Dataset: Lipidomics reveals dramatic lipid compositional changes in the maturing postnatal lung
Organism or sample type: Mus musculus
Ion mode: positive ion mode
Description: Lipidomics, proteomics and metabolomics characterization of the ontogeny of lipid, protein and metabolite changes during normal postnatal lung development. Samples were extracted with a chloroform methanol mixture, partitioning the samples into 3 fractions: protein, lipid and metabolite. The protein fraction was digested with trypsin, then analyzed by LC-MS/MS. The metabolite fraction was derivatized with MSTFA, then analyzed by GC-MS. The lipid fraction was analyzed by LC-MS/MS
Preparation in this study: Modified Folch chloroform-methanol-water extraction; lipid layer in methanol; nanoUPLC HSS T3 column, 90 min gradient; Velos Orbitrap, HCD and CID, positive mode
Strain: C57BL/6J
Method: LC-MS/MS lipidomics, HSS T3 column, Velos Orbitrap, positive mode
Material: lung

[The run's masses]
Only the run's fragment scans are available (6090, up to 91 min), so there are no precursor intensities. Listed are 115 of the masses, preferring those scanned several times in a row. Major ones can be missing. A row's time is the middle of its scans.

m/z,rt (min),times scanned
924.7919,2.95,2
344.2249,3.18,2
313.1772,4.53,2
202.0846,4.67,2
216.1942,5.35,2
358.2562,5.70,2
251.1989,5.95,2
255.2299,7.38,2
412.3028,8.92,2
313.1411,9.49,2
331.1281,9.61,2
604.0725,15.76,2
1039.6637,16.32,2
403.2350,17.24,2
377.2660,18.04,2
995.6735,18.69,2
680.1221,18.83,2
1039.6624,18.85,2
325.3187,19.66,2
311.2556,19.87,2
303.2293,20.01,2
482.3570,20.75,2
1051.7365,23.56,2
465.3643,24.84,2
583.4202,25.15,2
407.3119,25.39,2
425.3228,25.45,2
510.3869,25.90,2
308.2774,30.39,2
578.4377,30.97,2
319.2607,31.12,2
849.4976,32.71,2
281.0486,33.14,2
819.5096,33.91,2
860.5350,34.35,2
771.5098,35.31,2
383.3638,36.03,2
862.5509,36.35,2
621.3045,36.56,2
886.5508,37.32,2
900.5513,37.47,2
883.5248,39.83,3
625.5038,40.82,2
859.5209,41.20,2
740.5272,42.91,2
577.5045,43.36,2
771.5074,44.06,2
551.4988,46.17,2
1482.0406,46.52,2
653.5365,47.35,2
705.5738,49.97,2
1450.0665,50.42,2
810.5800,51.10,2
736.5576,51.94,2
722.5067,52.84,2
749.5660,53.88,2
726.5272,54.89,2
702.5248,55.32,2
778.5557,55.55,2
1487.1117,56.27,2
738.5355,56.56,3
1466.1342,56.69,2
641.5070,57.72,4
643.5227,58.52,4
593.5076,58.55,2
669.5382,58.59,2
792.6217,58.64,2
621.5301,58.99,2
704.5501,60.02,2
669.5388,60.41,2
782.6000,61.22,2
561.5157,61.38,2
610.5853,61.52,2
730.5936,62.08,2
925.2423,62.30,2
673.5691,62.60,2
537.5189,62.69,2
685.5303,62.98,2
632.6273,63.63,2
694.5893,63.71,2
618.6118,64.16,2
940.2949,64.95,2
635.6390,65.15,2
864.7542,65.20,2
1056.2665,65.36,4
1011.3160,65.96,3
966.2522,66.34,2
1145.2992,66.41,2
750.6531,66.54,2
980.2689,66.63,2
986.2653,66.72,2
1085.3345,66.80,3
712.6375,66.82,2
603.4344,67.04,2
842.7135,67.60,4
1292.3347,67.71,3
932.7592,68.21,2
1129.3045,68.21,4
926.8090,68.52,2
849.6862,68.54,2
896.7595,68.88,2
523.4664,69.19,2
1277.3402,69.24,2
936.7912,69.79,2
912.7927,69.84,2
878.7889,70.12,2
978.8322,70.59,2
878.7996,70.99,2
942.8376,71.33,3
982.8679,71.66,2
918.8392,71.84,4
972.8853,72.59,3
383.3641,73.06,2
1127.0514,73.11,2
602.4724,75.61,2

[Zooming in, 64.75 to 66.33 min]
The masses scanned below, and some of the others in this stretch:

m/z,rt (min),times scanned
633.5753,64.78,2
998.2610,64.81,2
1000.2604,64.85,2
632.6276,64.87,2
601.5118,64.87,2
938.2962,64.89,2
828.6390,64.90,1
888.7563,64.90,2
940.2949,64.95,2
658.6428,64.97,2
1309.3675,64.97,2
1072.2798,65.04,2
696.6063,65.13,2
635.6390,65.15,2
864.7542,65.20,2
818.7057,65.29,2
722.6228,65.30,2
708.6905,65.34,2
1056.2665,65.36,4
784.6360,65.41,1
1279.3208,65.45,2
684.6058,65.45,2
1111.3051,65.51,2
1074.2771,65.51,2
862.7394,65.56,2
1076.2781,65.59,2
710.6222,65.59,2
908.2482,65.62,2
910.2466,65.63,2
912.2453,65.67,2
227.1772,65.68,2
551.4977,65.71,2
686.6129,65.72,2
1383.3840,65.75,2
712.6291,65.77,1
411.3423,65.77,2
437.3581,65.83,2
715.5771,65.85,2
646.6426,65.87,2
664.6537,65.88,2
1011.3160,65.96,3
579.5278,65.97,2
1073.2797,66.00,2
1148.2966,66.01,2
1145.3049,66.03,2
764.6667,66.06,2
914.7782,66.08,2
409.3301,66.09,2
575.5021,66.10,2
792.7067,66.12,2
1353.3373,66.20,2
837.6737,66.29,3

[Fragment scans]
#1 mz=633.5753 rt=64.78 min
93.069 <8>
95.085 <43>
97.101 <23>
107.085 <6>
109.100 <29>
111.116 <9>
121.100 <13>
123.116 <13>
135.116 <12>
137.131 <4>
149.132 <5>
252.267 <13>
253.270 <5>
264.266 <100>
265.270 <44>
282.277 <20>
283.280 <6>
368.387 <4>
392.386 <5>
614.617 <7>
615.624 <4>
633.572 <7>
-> Low-mass fragments fit 135.116 C10H15+, 123.116 C9H15+, 121.100 C9H13+, 111.116 C8H15+, 109.100 C8H13+, 107.085 C8H11+, 97.101 C7H13+, 95.085 C7H11+, 93.069 C7H9+. Formula: undetermined. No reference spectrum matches.

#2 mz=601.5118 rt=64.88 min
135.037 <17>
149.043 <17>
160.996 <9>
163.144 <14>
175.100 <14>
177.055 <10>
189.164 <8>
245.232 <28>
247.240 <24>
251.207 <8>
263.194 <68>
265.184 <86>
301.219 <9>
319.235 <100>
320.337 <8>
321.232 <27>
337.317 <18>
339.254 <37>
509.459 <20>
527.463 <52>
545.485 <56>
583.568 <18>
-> Tentative composition C39H69O4+. This scan alone may not settle the call. Some main peaks are unassigned, so the spectrum may be mixed.

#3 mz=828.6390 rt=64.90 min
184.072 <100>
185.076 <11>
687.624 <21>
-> Ion formula C47H91NO8P+; adduct and structure open.
Peak assignments: 687.624 = C45H83O4+ loss of C2H8NO4P; 184.072 = C5H15NO4P+

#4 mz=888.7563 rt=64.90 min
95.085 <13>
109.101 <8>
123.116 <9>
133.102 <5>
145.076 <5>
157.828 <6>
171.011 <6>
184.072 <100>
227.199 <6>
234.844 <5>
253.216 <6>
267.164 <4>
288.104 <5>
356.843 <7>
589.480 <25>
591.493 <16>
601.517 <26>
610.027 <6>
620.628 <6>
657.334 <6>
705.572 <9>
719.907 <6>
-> Low-mass fragments fit 123.116 C9H15+, 109.101 C8H13+, 95.085 C7H11+. Formula: undetermined. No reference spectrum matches.

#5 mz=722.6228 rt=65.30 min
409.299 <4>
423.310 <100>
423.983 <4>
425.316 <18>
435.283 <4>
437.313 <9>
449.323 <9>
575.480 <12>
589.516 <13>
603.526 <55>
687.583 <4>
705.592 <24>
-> Ion formula C44H84NO6+; adduct and structure open. This scan alone may not settle the call.

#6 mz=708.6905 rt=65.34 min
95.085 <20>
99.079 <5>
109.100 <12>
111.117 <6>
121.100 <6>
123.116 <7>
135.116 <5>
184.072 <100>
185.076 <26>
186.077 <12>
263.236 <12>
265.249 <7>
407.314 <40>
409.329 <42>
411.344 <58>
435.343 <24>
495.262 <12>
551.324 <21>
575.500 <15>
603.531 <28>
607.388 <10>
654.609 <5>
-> Low-mass fragments fit 135.116 C10H15+, 123.116 C9H15+, 111.117 C8H15+, 109.100 C8H13+, 95.085 C7H11+. Formula: undetermined. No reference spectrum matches.

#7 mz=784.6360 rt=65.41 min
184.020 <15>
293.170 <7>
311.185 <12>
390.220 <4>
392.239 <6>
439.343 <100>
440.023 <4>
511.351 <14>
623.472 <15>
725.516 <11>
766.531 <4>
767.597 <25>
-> Tentative composition C49H86NO6+. This scan alone may not settle the call.
Peak assignments: 439.343 = C29H45NO2+•; 392.239 = C22H34NO5+; 311.185 = C20H25NO2+•

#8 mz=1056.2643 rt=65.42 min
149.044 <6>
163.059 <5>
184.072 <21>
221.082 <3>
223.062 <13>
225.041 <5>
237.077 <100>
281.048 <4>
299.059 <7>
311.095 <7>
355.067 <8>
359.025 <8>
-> Low-mass fragments fit 163.059 C6H11O5+, 149.044 C5H9O5+. Formula: undetermined. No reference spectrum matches.

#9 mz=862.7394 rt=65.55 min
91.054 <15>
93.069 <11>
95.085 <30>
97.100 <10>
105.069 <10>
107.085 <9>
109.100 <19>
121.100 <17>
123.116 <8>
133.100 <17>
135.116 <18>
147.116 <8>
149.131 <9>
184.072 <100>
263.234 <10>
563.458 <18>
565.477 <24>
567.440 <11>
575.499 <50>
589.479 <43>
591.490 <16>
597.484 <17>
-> Low-mass fragments fit 149.131 C11H17+, 147.116 C11H15+, 135.116 C10H15+, 133.100 C10H13+, 123.116 C9H15+, 121.100 C9H13+, 109.100 C8H13+, 107.085 C8H11+, 105.069 C8H9+, 97.100 C7H13+, 95.085 C7H11+, 93.069 C7H9+, 91.054 C7H7+. Formula: undetermined. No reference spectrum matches.

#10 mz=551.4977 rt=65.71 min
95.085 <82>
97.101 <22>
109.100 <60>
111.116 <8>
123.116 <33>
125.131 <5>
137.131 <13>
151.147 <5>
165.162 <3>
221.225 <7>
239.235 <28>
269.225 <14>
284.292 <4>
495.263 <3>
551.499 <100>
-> Ion formula C35H67O4+; adduct and structure open. Likely class: Glycerolipids.
Peak assignments: 551.499 = C35H67O4+ (precursor); 269.225 = C20H29+; 239.235 = C16H31O+; 221.225 = C16H29+; 151.147 = C11H19+; 137.131 = C10H17+; 125.131 = C9H17+; 123.116 = C9H15+; 111.116 = C8H15+; 109.100 = C8H13+; 97.101 = C7H13+; 95.085 = C7H11+

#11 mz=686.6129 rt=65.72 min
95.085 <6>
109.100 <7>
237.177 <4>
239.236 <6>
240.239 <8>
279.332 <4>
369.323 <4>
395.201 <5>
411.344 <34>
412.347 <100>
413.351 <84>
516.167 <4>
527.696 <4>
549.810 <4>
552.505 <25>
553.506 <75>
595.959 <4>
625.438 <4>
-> Low-mass fragments fit 109.100 C8H13+, 95.085 C7H11+. Formula: undetermined. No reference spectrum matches.

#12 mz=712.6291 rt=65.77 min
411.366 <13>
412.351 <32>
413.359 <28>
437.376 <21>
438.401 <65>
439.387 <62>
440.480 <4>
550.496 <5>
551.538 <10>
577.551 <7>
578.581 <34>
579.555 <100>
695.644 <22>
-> Ranked ion formulas (unconfirmed): C45H82N3O3+, score 0.42. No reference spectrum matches.

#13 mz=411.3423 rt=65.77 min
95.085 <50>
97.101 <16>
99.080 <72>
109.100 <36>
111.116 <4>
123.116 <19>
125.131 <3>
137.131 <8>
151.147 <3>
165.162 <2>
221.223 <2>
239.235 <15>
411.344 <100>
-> Ion formula C25H47O4+; adduct and structure open.
Peak assignments: 411.344 = C25H47O4+ (precursor); 239.235 = C16H31O+ loss of C9H16O3; 151.147 = C11H19+; 137.131 = C10H17+; 125.131 = C9H17+; 123.116 = C9H15+; 111.116 = C8H15+; 109.100 = C8H13+; 99.080 = C6H11O+; 97.101 = C7H13+; 95.085 = C7H11+

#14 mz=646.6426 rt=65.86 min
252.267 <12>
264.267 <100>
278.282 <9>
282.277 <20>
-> Fragments are those of a ceramide. Mass fits Cer 18:1;O2/25:0, C43H85NO3, as [M+H-H2O]+.
Peak assignments: 282.277 = C18H36NO+; 278.282 = C19H36N+; 264.267 = C18H34N+; 252.267 = C17H34N+

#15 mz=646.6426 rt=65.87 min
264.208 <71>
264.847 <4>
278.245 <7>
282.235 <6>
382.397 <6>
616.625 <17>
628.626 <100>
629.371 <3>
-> Ion formula C43H84NO2+; adduct and structure open. This scan alone may not settle the call.

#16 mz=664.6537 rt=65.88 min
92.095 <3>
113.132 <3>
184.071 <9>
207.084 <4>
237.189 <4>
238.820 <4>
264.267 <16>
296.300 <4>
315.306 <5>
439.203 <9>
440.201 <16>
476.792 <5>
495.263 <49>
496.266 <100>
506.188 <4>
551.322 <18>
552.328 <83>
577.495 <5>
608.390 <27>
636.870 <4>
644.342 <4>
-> Tentative composition C43H86NO3+. Some main peaks are unassigned, so the spectrum may be mixed.

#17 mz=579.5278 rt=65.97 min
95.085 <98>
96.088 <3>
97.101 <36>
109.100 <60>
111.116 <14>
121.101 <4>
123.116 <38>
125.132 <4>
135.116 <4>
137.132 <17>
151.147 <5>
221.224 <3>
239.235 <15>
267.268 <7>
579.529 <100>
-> Tentative composition C37H71O4+.
Peak assignments: 579.529 = C37H71O4+ (precursor); 239.235 = C16H31O+; 151.147 = C11H19+; 137.132 = C10H17+; 125.132 = C9H17+; 123.116 = C9H15+; 111.116 = C8H15+; 109.100 = C8H13+; 97.101 = C7H13+; 95.085 = C7H11+

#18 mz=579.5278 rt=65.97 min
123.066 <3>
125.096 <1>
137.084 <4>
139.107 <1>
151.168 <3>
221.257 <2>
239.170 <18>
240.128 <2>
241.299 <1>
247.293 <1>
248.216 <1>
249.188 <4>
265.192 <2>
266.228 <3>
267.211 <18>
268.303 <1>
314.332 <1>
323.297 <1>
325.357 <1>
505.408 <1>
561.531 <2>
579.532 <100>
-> Ion formula C37H71O4+; adduct and structure open. This scan alone may not settle the call.

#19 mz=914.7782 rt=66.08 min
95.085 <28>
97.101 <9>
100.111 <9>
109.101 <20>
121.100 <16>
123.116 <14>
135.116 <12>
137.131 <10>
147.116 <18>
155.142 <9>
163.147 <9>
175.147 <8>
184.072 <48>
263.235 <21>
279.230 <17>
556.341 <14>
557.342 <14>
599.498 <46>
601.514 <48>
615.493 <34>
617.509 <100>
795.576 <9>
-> Low-mass fragments fit 163.147 C12H19+, 155.142 C10H19O+, 147.116 C11H15+, 137.131 C10H17+, 135.116 C10H15+, 123.116 C9H15+, 121.100 C9H13+, 109.101 C8H13+, 100.111 C6H14N+, 97.101 C7H13+, 95.085 C7H11+. Formula: undetermined. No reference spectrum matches.

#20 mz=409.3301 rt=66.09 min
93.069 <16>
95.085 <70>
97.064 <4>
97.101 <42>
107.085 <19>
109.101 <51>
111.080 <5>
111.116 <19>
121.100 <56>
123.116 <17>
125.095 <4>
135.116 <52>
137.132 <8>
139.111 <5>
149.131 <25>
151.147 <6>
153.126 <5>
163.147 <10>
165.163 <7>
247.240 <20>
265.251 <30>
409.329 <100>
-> Tentative composition C25H45O4+.
Peak assignments: 409.329 = C25H45O4+ (precursor); 265.251 = C18H33O+ loss of C7H12O3; 247.240 = C18H31+ loss of C7H14O4; 165.163 = C12H21+; 163.147 = C12H19+; 153.126 = C10H17O+; 151.147 = C11H19+; 149.131 = C11H17+; 139.111 = C9H15O+; 137.132 = C10H17+; 135.116 = C10H15+; 125.095 = C8H13O+; 123.116 = C9H15+; 121.100 = C9H13+; 111.116 = C8H15+; 111.080 = C7H11O+; 109.101 = C8H13+; 107.085 = C8H11+; 97.101 = C7H13+; 97.064 = C6H9O+; 95.085 = C7H11+; 93.069 = C7H9+

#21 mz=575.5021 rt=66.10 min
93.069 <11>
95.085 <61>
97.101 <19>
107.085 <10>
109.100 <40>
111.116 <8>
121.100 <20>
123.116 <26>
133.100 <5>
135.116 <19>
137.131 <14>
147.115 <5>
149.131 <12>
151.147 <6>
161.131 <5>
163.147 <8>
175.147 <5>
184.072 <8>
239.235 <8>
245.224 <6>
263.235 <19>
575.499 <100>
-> Low-mass fragments fit 163.147 C12H19+, 161.131 C12H17+, 151.147 C11H19+, 149.131 C11H17+, 147.115 C11H15+, 137.131 C10H17+, 135.116 C10H15+, 133.100 C10H13+, 123.116 C9H15+, 121.100 C9H13+, 111.116 C8H15+, 109.100 C8H13+, 107.085 C8H11+, 97.101 C7H13+, 95.085 C7H11+, 93.069 C7H9+. Ranked ion formulas (unconfirmed): C34H71O4S+, score 0.33. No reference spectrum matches.

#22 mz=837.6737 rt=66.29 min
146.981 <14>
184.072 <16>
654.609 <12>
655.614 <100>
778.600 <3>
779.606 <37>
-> Ion formula C47H95N2NaO6P+; adduct and structure open.
Peak assignments: 654.609 = C42H81NNaO2+ loss of C5H14NO4P; 146.981 = C2H5NaO4P+

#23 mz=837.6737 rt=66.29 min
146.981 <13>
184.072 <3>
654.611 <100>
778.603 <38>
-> Probably SM 42:1;O2, C47H95N2O6P, as [M+Na]+.
Peak assignments: 778.603 = C44H86NNaO6P+ loss of C3H9N; 654.611 = C42H81NNaO2+ loss of C5H14NO4P; 146.981 = C2H5NaO4P+

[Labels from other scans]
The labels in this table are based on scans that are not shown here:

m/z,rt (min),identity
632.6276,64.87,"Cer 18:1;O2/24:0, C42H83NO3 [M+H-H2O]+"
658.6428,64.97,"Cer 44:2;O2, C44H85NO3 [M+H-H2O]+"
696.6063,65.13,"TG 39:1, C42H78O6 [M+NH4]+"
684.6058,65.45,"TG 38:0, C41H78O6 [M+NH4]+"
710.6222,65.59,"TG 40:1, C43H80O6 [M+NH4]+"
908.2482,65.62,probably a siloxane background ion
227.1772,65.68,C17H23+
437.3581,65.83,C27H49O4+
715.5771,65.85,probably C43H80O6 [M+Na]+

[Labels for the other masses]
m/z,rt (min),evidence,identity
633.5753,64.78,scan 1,unknown
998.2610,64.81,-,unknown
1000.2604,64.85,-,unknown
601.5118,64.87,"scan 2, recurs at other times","tentatively C39H69O4+ (the spectrum may be mixed) (perhaps background, or a peak's tail)"
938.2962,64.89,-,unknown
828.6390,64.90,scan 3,C47H91NO8P+
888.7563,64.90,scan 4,unknown
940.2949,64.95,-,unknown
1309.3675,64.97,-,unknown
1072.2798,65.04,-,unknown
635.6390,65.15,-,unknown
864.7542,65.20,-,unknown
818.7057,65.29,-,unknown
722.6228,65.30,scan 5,probably C44H84NO6+
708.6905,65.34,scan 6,unknown
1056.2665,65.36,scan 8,unknown
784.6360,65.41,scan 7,tentatively C49H86NO6+
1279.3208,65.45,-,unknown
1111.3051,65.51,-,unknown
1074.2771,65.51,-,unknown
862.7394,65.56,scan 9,unknown
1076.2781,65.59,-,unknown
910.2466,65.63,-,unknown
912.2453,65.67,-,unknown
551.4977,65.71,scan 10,C35H67O4+
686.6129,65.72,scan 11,unknown
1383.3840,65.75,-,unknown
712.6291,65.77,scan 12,unknown
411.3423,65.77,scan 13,C25H47O4+
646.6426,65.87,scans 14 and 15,"Cer 18:1;O2/25:0, C43H85NO3 [M+H-H2O]+"
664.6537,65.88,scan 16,tentatively C43H86NO3+ (the spectrum may be mixed)
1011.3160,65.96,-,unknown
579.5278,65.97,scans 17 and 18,tentatively C37H71O4+
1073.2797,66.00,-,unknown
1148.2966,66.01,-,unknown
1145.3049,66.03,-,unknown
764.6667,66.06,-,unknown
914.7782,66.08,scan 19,unknown
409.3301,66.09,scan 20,tentatively C25H45O4+
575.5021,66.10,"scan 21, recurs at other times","unknown (perhaps background, or a peak's tail)"
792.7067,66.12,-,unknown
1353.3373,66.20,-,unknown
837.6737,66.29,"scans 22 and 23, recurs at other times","likely SM 42:1;O2, C47H95N2O6P [M+Na]+ (perhaps background, or a peak's tail)"